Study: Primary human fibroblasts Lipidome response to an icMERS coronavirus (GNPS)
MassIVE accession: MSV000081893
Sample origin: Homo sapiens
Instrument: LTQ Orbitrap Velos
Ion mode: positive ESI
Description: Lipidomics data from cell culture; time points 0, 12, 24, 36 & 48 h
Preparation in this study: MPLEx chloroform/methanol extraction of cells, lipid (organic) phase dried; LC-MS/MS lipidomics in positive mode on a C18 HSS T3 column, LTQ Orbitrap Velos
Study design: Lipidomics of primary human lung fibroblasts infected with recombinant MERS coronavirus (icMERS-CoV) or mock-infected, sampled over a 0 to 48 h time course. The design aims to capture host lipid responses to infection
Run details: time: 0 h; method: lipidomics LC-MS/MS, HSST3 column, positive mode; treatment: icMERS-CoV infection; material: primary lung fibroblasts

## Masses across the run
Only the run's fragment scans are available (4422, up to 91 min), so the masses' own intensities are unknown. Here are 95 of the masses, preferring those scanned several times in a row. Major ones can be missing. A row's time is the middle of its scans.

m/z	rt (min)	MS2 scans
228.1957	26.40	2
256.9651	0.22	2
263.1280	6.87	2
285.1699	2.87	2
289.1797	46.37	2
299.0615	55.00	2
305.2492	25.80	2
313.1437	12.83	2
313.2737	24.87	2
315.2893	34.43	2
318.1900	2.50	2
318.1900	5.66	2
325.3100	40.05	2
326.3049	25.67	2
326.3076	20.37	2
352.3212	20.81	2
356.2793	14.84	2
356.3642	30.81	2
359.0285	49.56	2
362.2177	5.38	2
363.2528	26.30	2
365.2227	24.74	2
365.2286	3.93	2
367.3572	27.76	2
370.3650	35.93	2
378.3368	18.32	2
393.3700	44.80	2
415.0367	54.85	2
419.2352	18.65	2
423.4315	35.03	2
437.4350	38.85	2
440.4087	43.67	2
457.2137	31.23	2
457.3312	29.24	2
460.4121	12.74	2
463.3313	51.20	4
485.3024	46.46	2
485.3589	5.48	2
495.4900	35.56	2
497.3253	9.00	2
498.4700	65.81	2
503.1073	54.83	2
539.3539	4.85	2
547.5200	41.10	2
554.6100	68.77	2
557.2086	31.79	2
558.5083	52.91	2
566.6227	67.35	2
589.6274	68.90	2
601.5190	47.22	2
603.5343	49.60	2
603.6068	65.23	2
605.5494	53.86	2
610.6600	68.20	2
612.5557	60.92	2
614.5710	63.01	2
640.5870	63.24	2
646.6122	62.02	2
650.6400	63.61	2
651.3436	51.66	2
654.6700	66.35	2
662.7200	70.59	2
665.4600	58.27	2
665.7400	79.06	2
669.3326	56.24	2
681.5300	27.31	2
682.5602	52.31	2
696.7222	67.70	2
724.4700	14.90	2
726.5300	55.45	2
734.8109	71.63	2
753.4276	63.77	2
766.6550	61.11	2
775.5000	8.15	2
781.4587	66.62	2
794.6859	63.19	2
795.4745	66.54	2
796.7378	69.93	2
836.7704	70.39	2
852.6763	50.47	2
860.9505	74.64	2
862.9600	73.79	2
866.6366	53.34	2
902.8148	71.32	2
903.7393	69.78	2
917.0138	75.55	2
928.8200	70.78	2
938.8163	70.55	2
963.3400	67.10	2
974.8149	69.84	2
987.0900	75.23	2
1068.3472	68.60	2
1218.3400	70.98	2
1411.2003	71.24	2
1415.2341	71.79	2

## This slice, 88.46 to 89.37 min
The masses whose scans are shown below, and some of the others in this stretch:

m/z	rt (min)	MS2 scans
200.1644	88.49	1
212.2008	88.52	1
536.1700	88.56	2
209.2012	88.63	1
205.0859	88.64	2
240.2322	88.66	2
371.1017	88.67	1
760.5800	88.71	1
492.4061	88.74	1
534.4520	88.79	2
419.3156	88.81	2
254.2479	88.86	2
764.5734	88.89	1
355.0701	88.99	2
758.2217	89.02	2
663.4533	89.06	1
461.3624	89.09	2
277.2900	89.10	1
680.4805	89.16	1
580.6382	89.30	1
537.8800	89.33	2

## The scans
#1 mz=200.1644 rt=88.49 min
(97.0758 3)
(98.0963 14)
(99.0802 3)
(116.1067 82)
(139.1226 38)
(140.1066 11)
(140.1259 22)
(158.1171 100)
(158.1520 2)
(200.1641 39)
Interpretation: C11H22NO2+; most likely C11H21NO2 as [M+H]+. No structure assigned.
Peak assignments:
  200.1641 = C11H22NO2+ precursor
  158.1171 = C8H16NO2+ loss of C3H6
  140.1066 = C8H14NO+ loss of C3H8O
  116.1067 = C6H14NO+ loss of C5H8O
  98.0963 = C6H12N+ loss of C5H10O2

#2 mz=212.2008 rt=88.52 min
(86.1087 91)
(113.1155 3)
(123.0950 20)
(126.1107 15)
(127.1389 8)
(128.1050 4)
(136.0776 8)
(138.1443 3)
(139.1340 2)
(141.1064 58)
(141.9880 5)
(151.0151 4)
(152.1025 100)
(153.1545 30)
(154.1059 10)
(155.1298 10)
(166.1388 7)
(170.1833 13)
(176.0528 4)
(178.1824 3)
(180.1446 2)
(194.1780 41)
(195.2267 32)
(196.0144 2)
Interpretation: Best ion formula, uncertain: C13H26NO+. Much of the strong signal is not assigned to this ion.

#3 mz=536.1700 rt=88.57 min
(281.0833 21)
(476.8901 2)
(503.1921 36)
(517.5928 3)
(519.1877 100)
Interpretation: Reads as siloxane background ion. A better scan would help confirm this.

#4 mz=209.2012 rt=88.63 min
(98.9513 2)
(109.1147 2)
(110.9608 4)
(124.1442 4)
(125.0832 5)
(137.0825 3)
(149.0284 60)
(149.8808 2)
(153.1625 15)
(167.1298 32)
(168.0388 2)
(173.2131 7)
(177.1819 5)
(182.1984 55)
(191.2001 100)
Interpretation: Composition C13H25N2+; not identified further. A better scan would help confirm this. Much of the strong signal is not assigned to this ion.

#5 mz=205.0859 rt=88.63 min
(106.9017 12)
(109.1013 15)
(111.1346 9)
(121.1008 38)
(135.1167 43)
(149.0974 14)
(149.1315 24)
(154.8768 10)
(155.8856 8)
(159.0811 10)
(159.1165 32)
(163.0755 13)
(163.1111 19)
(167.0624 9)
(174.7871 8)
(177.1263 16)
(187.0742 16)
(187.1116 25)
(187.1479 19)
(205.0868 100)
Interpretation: Composition C12H13O3+; not identified further. A better scan would help confirm this.

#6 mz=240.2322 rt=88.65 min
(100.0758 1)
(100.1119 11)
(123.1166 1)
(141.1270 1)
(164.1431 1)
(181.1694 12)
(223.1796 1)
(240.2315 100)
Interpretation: Best ion formula, uncertain: C15H30NO+.

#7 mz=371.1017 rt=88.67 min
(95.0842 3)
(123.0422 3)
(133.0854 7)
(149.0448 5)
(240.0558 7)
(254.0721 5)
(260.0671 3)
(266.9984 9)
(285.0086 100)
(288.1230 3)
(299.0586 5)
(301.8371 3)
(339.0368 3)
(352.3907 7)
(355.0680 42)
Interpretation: Reads as siloxane background ion. A better scan would help confirm this.

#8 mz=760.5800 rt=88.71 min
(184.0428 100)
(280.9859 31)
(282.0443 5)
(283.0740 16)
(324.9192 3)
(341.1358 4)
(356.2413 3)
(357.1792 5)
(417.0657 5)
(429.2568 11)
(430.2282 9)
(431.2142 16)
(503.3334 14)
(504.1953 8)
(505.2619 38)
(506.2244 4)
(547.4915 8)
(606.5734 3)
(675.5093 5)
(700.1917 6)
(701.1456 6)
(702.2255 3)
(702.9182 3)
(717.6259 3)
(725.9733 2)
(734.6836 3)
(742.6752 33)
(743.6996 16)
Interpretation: Best ion formula, uncertain: C42H83NO8P+. A better scan would help confirm this.

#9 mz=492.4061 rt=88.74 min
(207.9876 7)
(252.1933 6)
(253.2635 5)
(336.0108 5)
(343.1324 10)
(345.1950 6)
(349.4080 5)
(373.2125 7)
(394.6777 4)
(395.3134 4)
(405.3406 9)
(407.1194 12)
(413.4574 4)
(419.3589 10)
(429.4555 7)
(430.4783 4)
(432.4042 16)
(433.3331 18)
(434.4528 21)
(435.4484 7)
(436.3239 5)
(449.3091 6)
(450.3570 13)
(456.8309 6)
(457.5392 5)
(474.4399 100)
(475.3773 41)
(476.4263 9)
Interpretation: Mass differences fit NH3 to 475.3773, C3H6 to 450.3570, C3H9N to 433.3331.

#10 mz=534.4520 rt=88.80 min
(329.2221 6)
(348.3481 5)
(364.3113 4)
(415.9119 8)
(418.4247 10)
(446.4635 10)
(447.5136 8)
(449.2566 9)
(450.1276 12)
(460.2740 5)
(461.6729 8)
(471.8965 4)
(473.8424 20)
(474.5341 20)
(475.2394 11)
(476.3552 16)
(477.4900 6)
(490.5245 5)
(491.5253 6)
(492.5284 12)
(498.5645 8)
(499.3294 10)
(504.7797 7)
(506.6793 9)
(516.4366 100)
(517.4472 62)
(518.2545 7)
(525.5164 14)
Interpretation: Composition C33H60NO4+; not identified further.

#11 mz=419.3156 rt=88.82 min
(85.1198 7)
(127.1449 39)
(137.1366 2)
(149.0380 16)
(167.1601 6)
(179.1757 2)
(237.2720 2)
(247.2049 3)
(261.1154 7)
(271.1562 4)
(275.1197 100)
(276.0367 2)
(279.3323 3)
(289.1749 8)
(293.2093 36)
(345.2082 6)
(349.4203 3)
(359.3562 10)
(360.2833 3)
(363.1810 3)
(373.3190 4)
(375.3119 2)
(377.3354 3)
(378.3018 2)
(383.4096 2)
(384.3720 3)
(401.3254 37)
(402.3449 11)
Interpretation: Best ion formula, uncertain: C26H43O4+. Much of the strong signal is not assigned to this ion.

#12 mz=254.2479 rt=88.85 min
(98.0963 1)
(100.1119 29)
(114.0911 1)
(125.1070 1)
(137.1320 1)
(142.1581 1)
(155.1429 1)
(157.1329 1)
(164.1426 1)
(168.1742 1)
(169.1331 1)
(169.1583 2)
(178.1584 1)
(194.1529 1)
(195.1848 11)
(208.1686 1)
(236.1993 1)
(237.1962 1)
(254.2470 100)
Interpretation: C16H32NO+; most likely C16H31NO as [M+H]+. No structure assigned.
Peak assignments:
  254.2470 = C16H32NO+ precursor
  169.1583 = C11H21O+ loss of C5H11N
  168.1742 = C11H22N+ loss of C5H10O
  155.1429 = C10H19O+ loss of C6H13N
  100.1119 = C6H14N+ loss of C10H18O
  98.0963 = C6H12N+ loss of C10H20O

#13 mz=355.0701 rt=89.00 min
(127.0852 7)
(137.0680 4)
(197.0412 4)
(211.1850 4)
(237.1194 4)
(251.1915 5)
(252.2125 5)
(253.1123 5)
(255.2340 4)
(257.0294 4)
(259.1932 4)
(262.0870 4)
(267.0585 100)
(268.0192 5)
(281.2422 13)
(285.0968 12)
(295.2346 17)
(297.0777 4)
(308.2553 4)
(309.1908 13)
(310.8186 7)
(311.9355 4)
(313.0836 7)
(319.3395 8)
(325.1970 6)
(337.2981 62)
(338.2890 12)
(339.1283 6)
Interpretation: Reads as siloxane background ion. A better scan would help confirm this.

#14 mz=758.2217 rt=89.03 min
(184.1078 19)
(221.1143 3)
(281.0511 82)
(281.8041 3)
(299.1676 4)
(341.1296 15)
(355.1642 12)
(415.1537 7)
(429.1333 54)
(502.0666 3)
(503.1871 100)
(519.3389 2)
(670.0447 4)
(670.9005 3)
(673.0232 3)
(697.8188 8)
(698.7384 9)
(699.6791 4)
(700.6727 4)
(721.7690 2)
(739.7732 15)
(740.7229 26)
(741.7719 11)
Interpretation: Reads as siloxane background ion. A better scan would help confirm this.

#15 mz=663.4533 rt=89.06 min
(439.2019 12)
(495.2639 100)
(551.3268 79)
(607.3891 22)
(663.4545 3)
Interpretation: Likely Tris(2,4-di-tert-butylphenyl)phosphate, CC(C)(C)c1ccc(OP(=O)(Oc2ccc(C(C)(C)C)cc2C(C)(C)C)Oc2ccc(C(C)(C)C)cc2C(C)(C)C)c(C(C)(C)C)c1 or a close isomer (C42H63O4P, [M+H]+).
Peak assignments:
  663.4545 = C42H64O4P+ precursor
  607.3891 = C38H56O4P+ loss of C4H8
  551.3268 = C34H48O4P+ loss of C8H16
  495.2639 = C30H40O4P+ loss of C12H24
  439.2019 = C26H32O4P+
Ranked candidates for C42H63O4P [M+H]+:
  Tris(2,4-di-tert-butylphenyl)phosphate, CC(C)(C)c1ccc(OP(=O)(Oc2ccc(C(C)(C)C)cc2C(C)(C)C)Oc2ccc(C(C)(C)C)cc2C(C)(C)C)c(C(C)(C)C)c1 49%
  tris(3,5-ditert-butylphenyl) phosphate, CC(C)(C)c1cc(OP(=O)(Oc2cc(C(C)(C)C)cc(C(C)(C)C)c2)Oc2cc(C(C)(C)C)cc(C(C)(C)C)c2)cc(C(C)(C)C)c1 4%
  none of these 47%

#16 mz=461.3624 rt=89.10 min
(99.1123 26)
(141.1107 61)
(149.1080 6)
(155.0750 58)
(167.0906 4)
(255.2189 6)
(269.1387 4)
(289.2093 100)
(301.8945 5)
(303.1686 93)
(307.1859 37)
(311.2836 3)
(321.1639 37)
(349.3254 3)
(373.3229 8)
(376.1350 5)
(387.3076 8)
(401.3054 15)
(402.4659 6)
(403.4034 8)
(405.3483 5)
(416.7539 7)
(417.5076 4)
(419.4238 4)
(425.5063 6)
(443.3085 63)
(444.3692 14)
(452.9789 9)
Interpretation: Best ion formula, uncertain: C29H49O4+. A better scan would help confirm this. Much of the strong signal is not assigned to this ion.

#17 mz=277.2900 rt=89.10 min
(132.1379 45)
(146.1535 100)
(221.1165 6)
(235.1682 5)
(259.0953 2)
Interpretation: Unassigned.

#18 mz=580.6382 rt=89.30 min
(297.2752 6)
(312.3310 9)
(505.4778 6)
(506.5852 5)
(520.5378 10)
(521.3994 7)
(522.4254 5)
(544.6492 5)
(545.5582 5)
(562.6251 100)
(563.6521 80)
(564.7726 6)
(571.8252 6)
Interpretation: Best ion formula, uncertain: C39H82NO+.
Peak assignments:
  562.6251 = C39H80N+ loss of H2O

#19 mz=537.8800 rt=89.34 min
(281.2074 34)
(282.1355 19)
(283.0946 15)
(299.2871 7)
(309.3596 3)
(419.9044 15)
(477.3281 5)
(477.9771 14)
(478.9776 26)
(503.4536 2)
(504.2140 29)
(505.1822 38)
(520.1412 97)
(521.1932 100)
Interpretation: Reads as inorganic or metal-containing ion. A better scan would help confirm this.

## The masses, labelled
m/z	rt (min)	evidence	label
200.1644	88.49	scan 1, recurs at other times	probably C11H21NO2 [M+H]+ (perhaps background, or a peak's tail)
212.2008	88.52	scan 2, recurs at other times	tentatively C13H26NO+ (the spectrum may be mixed) (perhaps background, or a peak's tail)
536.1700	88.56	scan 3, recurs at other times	probably a siloxane background ion (perhaps background, or a peak's tail)
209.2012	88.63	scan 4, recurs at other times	probably C13H25N2+ (the spectrum may be mixed) (perhaps background, or a peak's tail)
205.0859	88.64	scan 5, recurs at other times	probably C12H13O3+ (perhaps background, or a peak's tail)
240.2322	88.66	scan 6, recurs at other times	tentatively C15H30NO+ (perhaps background, or a peak's tail)
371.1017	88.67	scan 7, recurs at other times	probably a siloxane background ion (perhaps background, or a peak's tail)
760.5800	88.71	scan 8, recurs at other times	tentatively C42H83NO8P+ (perhaps background, or a peak's tail)
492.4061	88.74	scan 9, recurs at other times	unassigned (perhaps background, or a peak's tail)
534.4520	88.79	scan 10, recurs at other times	probably C33H60NO4+ (perhaps background, or a peak's tail)
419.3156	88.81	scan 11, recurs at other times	tentatively C26H43O4+ (the spectrum may be mixed) (perhaps background, or a peak's tail)
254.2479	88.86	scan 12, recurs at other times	probably C16H31NO [M+H]+ (perhaps background, or a peak's tail)
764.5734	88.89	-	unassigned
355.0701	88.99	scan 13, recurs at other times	probably a siloxane background ion (perhaps background, or a peak's tail)
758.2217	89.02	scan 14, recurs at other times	probably a siloxane background ion (perhaps background, or a peak's tail)
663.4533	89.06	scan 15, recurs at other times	likely Tris(2,4-di-tert-butylphenyl)phosphate or an isomer, C42H63O4P [M+H]+, usually a lab contaminant (perhaps background, or a peak's tail)
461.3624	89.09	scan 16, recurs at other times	tentatively C29H49O4+ (the spectrum may be mixed) (perhaps background, or a peak's tail)
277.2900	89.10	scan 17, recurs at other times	unassigned (perhaps background, or a peak's tail)
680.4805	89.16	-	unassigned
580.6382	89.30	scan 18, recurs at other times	tentatively C39H82NO+ (perhaps background, or a peak's tail)
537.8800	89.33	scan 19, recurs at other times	probably an inorganic or metal-containing ion (perhaps background, or a peak's tail)